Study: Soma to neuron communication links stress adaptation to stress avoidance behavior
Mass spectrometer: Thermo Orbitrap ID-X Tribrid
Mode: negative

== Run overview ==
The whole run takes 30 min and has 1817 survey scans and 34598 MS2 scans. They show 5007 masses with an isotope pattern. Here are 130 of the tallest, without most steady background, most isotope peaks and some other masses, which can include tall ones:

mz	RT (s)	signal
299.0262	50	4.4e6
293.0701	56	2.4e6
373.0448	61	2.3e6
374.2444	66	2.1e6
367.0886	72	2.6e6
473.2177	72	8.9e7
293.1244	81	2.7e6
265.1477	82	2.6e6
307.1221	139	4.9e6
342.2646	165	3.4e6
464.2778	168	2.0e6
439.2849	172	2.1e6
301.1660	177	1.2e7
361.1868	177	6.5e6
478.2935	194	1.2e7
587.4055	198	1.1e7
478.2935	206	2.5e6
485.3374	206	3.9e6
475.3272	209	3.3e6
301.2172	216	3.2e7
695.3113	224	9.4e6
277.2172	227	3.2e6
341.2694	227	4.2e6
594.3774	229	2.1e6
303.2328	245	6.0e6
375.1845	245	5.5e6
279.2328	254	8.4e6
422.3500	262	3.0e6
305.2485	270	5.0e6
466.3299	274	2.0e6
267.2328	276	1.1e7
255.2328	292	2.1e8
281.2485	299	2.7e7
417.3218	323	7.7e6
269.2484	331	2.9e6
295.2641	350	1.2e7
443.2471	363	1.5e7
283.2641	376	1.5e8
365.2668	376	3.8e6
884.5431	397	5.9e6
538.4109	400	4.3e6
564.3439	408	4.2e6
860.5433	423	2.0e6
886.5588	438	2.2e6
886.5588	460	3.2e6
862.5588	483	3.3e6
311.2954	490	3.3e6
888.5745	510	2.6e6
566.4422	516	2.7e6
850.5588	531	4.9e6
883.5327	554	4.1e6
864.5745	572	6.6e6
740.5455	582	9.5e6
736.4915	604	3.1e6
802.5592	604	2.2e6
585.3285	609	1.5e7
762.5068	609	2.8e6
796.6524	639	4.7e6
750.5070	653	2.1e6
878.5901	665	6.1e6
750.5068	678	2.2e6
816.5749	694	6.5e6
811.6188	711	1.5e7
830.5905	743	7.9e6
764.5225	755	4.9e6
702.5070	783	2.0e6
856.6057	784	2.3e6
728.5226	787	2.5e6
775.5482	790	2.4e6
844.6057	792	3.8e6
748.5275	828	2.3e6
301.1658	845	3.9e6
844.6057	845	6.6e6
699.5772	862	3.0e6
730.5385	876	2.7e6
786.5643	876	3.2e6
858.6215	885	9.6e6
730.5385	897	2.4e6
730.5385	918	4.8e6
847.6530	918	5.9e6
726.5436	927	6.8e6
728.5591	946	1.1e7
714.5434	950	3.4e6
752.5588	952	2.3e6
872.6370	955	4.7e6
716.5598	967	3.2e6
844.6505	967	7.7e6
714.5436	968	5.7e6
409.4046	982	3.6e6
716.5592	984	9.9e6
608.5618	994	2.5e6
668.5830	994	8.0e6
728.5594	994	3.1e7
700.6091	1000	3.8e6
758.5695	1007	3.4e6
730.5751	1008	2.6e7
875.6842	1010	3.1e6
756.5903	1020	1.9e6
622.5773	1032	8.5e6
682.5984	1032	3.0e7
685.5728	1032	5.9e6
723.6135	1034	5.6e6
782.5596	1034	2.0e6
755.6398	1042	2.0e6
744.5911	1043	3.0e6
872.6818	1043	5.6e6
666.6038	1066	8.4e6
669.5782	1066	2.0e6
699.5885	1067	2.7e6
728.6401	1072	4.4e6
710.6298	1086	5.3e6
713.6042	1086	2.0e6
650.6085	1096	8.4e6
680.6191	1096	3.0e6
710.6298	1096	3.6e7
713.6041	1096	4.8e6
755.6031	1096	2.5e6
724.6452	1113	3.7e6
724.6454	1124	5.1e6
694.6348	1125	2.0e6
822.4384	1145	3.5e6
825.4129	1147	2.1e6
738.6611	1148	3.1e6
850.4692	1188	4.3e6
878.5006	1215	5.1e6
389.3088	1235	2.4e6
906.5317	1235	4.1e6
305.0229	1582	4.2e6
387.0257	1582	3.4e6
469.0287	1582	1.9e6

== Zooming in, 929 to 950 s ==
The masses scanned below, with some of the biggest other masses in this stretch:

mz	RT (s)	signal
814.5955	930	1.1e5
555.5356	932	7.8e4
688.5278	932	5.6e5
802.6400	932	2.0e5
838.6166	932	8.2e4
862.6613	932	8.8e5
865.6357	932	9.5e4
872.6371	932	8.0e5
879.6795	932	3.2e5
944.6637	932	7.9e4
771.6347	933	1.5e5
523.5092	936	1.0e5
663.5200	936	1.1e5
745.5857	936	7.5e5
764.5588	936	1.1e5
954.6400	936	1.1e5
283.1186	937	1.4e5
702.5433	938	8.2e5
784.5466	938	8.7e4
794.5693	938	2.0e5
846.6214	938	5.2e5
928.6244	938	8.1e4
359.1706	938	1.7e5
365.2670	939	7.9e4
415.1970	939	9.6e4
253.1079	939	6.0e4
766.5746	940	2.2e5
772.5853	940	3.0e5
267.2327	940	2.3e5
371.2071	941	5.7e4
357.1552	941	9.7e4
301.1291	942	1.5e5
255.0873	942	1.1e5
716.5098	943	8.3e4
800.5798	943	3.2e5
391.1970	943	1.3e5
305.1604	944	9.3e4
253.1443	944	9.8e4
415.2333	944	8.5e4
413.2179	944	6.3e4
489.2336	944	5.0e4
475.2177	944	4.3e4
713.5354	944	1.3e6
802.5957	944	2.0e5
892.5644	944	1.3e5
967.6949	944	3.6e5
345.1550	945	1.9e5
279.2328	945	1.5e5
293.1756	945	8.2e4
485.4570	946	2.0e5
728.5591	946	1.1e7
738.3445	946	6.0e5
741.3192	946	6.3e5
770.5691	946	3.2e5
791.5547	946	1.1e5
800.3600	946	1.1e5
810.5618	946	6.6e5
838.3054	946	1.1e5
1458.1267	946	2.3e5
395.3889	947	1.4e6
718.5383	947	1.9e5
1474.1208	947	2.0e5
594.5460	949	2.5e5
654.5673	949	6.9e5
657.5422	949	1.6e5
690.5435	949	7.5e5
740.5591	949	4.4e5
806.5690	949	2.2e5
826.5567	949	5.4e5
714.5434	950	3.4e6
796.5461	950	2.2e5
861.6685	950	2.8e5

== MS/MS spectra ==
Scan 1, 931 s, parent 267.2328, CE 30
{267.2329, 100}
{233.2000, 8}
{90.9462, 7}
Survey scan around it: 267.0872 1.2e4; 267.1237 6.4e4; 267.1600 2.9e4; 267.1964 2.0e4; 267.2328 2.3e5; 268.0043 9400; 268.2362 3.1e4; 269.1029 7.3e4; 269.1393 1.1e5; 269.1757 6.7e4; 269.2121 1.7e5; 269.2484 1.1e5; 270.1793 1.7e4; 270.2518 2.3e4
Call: Best ion formula, uncertain: C17H31O2-. This scan alone may not settle the call.

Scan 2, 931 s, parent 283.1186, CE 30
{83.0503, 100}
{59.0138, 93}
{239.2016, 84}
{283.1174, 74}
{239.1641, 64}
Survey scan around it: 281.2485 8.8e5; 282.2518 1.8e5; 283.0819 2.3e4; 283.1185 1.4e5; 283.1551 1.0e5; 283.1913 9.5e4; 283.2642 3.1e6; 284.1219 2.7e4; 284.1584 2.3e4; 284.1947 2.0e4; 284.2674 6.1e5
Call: Best ion formula, uncertain: C14H19O6-. The spectrum may be mixed.
Assigned peaks: m/z 59.0138 C2H3O2- | m/z 83.0503 C5H7O- | m/z 283.1174 C14H19O6- precursor

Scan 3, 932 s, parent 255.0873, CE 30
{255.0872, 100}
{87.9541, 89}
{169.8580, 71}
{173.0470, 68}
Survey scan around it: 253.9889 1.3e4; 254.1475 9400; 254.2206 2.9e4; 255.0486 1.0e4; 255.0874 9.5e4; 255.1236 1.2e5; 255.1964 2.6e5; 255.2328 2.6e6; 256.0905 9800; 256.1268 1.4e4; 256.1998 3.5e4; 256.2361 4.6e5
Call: Best ion formula, uncertain: C12H15O6-. This scan alone may not settle the call. The spectrum may be mixed.

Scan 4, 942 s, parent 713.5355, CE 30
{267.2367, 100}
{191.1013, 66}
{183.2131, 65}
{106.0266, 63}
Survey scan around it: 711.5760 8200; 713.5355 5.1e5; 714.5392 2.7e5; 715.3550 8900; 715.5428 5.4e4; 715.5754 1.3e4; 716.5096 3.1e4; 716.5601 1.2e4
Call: Best ion formula, uncertain: C44H73O7-. This scan alone may not settle the call. Much of the strong signal is not assigned to this ion.

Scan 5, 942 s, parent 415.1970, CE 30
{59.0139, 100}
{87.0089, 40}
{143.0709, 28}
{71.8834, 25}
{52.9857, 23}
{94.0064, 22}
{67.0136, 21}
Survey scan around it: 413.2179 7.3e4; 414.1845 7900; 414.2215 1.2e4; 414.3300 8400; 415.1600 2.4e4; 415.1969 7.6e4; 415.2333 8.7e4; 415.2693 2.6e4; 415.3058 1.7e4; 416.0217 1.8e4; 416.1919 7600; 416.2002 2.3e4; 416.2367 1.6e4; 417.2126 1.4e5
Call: Best ion formula, uncertain: C20H31O9-. The spectrum may be mixed.
Assigned peaks: m/z 59.0139 C2H3O2- | m/z 87.0089 C3H3O3- | m/z 143.0709 C7H11O3-

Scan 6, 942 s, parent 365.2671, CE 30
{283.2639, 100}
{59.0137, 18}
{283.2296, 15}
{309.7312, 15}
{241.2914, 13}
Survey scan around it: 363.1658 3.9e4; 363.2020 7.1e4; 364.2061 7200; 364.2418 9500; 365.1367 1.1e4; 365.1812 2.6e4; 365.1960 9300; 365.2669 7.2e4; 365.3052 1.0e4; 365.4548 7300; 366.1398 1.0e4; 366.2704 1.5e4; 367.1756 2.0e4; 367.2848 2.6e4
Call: Tentative formulas, best first: C20H36F3O2-, score 0.14.

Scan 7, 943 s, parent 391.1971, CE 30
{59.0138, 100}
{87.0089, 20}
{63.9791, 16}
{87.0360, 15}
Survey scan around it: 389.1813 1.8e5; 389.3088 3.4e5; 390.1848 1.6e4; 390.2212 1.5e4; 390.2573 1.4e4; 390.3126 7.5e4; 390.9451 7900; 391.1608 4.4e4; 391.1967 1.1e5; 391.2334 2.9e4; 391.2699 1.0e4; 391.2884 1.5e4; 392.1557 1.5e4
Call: Composition C18H31O9-; not identified further. This scan alone may not settle the call. The spectrum may be mixed.
Assigned peaks: m/z 59.0138 C2H3O2- | m/z 87.0089 C3H3O3-

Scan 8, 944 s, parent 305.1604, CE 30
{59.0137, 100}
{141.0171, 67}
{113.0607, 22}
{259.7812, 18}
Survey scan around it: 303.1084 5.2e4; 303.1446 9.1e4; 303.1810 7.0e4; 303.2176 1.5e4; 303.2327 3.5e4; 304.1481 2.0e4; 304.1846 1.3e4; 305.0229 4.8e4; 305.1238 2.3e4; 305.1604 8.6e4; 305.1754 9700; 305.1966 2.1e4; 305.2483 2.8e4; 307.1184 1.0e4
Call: Best ion formula, uncertain: C14H25O7-. This scan alone may not settle the call. The spectrum may be mixed.
Assigned peaks: m/z 59.0137 C2H3O2- | m/z 113.0607 C6H9O2-

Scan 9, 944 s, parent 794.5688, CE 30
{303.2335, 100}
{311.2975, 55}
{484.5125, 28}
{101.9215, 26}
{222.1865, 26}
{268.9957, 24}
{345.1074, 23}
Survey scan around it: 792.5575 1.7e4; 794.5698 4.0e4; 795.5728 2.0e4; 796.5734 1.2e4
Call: C45H81NO8P-; most likely C45H82NO8P as [M-H]-. No structure assigned.

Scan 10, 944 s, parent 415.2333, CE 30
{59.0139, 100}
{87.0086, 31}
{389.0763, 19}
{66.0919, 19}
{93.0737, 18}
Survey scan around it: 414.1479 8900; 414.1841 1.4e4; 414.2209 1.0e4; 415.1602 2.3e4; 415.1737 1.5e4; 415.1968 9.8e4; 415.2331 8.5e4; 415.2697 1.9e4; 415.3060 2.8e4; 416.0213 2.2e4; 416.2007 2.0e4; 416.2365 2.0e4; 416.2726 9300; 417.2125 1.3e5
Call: Best ion formula, uncertain: C21H35O8-. The spectrum may be mixed.
Assigned peaks: m/z 59.0139 C2H3O2- | m/z 87.0086 C3H3O3-

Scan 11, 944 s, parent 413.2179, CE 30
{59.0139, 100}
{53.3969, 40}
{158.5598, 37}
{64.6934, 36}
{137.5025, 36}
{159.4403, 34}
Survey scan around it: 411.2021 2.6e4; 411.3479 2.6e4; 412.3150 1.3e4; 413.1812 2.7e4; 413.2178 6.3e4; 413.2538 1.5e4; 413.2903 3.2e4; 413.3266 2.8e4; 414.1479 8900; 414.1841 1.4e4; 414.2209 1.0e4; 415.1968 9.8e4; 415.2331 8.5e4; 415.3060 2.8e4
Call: Best ion formula, uncertain: C21H33O8-. This scan alone may not settle the call. Much of the strong signal is not assigned to this ion. The spectrum may be mixed.

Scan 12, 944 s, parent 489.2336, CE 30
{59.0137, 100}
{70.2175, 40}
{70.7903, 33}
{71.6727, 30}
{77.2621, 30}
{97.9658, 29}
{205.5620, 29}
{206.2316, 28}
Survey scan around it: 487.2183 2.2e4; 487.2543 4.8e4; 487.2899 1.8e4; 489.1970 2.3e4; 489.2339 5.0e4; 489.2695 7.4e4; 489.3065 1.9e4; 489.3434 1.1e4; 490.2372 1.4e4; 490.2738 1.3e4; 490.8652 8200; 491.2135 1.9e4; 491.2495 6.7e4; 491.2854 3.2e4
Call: Best ion formula, uncertain: C23H37O11-. This ion alone may not settle the call. Much of the strong signal is not assigned to this ion. The spectrum may be mixed.

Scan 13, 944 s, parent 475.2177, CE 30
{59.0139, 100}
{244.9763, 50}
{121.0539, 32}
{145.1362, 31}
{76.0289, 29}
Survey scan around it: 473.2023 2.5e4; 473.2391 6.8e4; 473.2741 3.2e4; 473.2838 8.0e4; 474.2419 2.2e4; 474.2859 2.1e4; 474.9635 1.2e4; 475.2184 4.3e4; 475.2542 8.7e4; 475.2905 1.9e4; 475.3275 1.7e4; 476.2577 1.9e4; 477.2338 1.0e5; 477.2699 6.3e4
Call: Best ion formula, uncertain: C22H35O11-. Much of the strong signal is not assigned to this ion. The spectrum may be mixed.

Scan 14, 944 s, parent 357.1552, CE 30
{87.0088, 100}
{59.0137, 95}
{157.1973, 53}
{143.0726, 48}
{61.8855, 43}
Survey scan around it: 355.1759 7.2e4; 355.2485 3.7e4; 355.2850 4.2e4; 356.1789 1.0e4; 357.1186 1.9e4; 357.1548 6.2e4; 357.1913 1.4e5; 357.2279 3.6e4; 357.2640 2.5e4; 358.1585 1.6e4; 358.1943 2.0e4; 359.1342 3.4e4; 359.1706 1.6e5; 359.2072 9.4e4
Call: Best ion formula, uncertain: C17H25O8-. The spectrum may be mixed.
Assigned peaks: m/z 59.0137 C2H3O2- | m/z 87.0088 C3H3O3-

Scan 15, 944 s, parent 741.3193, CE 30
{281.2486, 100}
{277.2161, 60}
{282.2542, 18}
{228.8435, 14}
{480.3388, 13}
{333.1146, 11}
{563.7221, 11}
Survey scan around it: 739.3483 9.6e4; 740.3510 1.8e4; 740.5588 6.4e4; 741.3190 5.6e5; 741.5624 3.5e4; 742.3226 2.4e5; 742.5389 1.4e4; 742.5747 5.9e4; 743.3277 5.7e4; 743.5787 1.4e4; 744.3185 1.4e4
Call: No annotation.

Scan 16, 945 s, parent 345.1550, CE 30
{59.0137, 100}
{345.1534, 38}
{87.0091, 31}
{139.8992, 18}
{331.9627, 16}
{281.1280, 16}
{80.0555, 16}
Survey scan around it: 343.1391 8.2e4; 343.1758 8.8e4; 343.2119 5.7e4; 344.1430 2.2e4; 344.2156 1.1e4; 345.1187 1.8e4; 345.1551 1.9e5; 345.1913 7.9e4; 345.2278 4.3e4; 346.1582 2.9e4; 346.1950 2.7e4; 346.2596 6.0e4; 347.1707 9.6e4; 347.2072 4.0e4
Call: Best ion formula, uncertain: C16H25O8-.
Assigned peaks: m/z 59.0137 C2H3O2- | m/z 87.0091 C3H3O3- | m/z 345.1534 C16H25O8- precursor

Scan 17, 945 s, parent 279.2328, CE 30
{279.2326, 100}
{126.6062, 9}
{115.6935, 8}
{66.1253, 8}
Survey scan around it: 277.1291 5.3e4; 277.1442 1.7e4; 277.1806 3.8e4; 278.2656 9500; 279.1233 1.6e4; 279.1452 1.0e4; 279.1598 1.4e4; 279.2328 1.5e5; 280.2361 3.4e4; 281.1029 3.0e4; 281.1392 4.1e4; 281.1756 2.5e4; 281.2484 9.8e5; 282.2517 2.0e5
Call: Best ion formula, uncertain: C18H31O2-. This scan alone may not settle the call.

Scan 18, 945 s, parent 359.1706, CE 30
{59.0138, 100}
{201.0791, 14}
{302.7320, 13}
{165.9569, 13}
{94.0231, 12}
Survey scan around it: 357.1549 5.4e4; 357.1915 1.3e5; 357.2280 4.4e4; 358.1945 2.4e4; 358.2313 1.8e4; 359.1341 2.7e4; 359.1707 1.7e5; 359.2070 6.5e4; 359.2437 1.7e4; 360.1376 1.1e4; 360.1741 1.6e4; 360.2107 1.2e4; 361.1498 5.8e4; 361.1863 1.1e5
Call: Best ion formula, uncertain: C17H27O8-.
Assigned peaks: m/z 59.0138 C2H3O2-

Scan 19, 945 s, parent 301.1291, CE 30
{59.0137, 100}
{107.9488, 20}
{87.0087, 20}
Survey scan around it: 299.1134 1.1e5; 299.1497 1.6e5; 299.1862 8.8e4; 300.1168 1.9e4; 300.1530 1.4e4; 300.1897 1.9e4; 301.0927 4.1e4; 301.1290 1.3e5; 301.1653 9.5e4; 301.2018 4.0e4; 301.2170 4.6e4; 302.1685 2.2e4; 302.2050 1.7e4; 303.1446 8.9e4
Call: Best ion formula, uncertain: C14H21O7-. The spectrum may be mixed.
Assigned peaks: m/z 59.0137 C2H3O2- | m/z 87.0087 C3H3O3-

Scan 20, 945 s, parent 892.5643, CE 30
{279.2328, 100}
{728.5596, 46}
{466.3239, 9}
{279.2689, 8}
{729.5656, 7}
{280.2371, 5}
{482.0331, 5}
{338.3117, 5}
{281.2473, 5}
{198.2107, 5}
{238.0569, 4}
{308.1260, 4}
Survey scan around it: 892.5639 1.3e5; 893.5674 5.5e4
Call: A weak lead: PE O-40:5, C45H82NO7P, [M+CF3COO]-. This ion alone may not settle the call.
Assigned peaks: m/z 279.2328 C18H31O2- | m/z 279.2689 C19H35O-

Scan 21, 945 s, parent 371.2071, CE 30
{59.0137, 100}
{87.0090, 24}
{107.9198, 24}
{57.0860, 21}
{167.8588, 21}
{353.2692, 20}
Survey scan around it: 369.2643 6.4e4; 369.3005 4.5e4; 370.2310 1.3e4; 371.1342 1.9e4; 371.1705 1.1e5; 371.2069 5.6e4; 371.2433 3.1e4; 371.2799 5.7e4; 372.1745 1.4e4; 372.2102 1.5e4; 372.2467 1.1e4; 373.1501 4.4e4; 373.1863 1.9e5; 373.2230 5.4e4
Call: Composition C19H31O7-; not identified further. This scan alone may not settle the call. The spectrum may be mixed.
Assigned peaks: m/z 59.0137 C2H3O2- | m/z 87.0090 C3H3O3-

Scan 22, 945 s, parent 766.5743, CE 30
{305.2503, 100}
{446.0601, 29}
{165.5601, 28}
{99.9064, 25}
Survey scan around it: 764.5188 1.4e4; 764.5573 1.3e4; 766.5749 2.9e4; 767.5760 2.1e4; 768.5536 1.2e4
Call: Best ion formula, uncertain: C44H81NO7P-.

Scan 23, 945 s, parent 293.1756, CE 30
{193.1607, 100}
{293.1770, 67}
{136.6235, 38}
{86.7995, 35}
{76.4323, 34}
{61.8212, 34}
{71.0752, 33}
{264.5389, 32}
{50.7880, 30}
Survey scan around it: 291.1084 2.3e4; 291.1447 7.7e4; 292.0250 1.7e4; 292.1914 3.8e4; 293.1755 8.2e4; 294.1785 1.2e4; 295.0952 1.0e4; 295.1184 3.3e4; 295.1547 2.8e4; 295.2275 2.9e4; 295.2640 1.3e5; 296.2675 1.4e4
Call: Composition C17H25O4-; not identified further. This scan alone may not settle the call. Much of the strong signal is not assigned to this ion.

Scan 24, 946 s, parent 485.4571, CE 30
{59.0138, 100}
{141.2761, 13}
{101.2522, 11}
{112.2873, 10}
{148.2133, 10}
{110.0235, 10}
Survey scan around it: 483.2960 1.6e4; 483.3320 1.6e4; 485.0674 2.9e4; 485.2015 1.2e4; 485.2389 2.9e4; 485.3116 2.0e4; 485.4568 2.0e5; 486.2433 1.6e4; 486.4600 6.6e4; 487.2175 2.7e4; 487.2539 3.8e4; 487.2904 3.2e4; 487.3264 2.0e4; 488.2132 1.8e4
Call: Best ion formula, uncertain: C30H61O4-. This scan alone may not settle the call.
Assigned peaks: m/z 59.0138 C2H3O2-

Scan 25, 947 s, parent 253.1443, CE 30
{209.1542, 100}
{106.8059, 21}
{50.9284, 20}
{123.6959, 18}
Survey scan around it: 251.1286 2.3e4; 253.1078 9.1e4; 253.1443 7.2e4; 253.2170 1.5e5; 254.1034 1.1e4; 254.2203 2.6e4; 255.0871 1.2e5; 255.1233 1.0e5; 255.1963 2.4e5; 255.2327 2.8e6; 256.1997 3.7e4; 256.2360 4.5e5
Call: C14H21O4-; most likely C14H22O4 as [M-H]-. No structure assigned. This scan alone may not settle the call. The spectrum may be mixed.
Assigned peaks: m/z 209.1542 C13H21O2- (CO2 lost)
Chance of each structure for C14H22O4 [M-H]-: C=C1C(=O)OC(CCCCCCCC)C1C(=O)O (23%) | 4-methyl-2-octyl-5-oxo-2H-furan-3-carboxylic acid, CCCCCCCCC1OC(=O)C(C)=C1C(=O)O (3%) | something else (74%)

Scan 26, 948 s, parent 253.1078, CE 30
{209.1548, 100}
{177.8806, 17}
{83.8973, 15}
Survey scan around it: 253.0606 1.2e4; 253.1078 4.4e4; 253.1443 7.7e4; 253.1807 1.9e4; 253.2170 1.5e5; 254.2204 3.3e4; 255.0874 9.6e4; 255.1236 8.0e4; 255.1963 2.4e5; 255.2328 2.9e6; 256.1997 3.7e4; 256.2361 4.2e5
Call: Best ion formula, uncertain: C13H17O5-. This ion alone may not settle the call. The spectrum may be mixed.

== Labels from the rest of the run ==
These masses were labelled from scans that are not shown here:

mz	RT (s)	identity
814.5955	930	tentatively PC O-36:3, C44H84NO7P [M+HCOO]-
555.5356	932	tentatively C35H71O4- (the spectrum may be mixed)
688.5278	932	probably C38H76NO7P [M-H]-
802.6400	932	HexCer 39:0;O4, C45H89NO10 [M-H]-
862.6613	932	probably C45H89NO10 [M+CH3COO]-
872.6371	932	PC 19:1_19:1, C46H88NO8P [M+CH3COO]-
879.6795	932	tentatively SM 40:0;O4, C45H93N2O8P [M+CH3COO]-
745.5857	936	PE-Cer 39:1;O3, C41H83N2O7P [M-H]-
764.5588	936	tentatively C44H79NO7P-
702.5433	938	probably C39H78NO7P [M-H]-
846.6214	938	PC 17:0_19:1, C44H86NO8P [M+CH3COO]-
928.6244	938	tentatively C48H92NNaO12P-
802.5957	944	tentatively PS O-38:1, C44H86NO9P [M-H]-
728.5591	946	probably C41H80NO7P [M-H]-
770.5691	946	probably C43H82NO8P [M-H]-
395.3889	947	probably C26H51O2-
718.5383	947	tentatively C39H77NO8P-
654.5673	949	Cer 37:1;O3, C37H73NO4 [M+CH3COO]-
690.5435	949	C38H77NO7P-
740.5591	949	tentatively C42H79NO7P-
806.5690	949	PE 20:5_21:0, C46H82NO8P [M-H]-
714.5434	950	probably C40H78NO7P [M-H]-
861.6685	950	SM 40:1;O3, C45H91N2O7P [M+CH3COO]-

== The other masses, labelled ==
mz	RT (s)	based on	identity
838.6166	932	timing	probably [M+Cl]- of the molecule that gives 802.6400 (HexCer 39:0;O4)
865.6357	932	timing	probably [M+NO3]- of the molecule that gives 802.6400 (HexCer 39:0;O4)
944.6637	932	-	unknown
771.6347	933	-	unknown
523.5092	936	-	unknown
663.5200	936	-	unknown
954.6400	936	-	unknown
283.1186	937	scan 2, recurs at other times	tentatively C14H19O6- (the spectrum may be mixed) (perhaps background, or a peak's tail)
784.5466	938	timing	probably [M-H+CH3COONa]- of the molecule that gives 702.5433 (C39H78NO7P)
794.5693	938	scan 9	probably C45H82NO8P [M-H]-
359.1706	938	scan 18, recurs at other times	tentatively C17H27O8- (perhaps background, or a peak's tail)
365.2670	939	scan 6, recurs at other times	unknown (perhaps background, or a peak's tail)
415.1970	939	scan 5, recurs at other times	tentatively C20H31O9- (the spectrum may be mixed) (perhaps background, or a peak's tail)
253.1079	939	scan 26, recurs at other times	tentatively C13H17O5- (the spectrum may be mixed) (perhaps background, or a peak's tail)
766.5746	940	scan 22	tentatively C44H81NO7P-
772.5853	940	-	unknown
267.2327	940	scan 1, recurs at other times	tentatively C17H31O2- (perhaps background, or a peak's tail)
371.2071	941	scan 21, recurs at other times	probably C19H31O7- (the spectrum may be mixed) (perhaps background, or a peak's tail)
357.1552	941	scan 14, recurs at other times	tentatively C17H25O8- (the spectrum may be mixed) (perhaps background, or a peak's tail)
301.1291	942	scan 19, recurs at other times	tentatively C14H21O7- (the spectrum may be mixed) (perhaps background, or a peak's tail)
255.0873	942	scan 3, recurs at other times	tentatively C12H15O6- (the spectrum may be mixed) (perhaps background, or a peak's tail)
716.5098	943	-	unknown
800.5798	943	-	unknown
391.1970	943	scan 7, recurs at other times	probably C18H31O9- (the spectrum may be mixed) (perhaps background, or a peak's tail)
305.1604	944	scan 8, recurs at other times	tentatively C14H25O7- (the spectrum may be mixed) (perhaps background, or a peak's tail)
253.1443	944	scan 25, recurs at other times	probably C14H22O4 [M-H]- (the spectrum may be mixed) (perhaps background, or a peak's tail)
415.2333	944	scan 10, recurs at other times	tentatively C21H35O8- (the spectrum may be mixed) (perhaps background, or a peak's tail)
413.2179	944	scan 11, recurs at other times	tentatively C21H33O8- (the spectrum may be mixed) (perhaps background, or a peak's tail)
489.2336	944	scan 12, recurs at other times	tentatively C23H37O11- (the spectrum may be mixed) (perhaps background, or a peak's tail)
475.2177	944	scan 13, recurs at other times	tentatively C22H35O11- (the spectrum may be mixed) (perhaps background, or a peak's tail)
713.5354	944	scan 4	tentatively C44H73O7- (the spectrum may be mixed)
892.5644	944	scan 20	tentatively PE O-40:5, C45H82NO7P [M+CF3COO]-
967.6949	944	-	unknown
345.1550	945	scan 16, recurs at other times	tentatively C16H25O8- (perhaps background, or a peak's tail)
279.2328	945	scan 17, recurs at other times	tentatively C18H31O2- (perhaps background, or a peak's tail)
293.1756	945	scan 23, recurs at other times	probably C17H25O4- (the spectrum may be mixed) (perhaps background, or a peak's tail)
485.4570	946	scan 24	tentatively C30H61O4-
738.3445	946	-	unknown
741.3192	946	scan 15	unknown
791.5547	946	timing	probably [M+NO3]- of the molecule that gives 728.5591 (C41H80NO7P)
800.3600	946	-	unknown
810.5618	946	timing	probably [M-H+CH3COONa]- of the molecule that gives 728.5591 (C41H80NO7P)
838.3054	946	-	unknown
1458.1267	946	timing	probably [2M-H]- of the molecule that gives 728.5591 (C41H80NO7P)
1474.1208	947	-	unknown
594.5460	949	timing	probably [M-H]- of the molecule that gives 654.5673 (Cer 37:1;O3)
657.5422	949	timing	probably [M+NO3]- of the molecule that gives 654.5673 (Cer 37:1;O3)
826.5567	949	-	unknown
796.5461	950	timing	probably [M-H+CH3COONa]- of the molecule that gives 714.5434 (C40H78NO7P)

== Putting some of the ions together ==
- At 932 s, 3 masses probably come from one molecule, HexCer 39:0;O4 (C45H89NO10): 802.6400 [M-H]-, 838.6166 [M+Cl]- and 865.6357 [M+NO3]-.
- At 938 s, 2 masses probably come from one molecule, C39H78NO7P: 702.5433 [M-H]- and 784.5466 [M-H+CH3COONa]-.
- At 946 s, 4 masses probably come from one molecule, C41H80NO7P: 728.5591 [M-H]-, 791.5547 [M+NO3]-, 810.5618 [M-H+CH3COONa]- and 1458.1267 [2M-H]-.
- At 949 s, 3 masses probably come from one molecule, Cer 37:1;O3 (C37H73NO4): 654.5673 [M+CH3COO]-, 594.5460 [M-H]- and 657.5422 [M+NO3]-.
- At 950 s, 2 masses probably come from one molecule, C40H78NO7P: 714.5434 [M-H]- and 796.5461 [M-H+CH3COONa]-.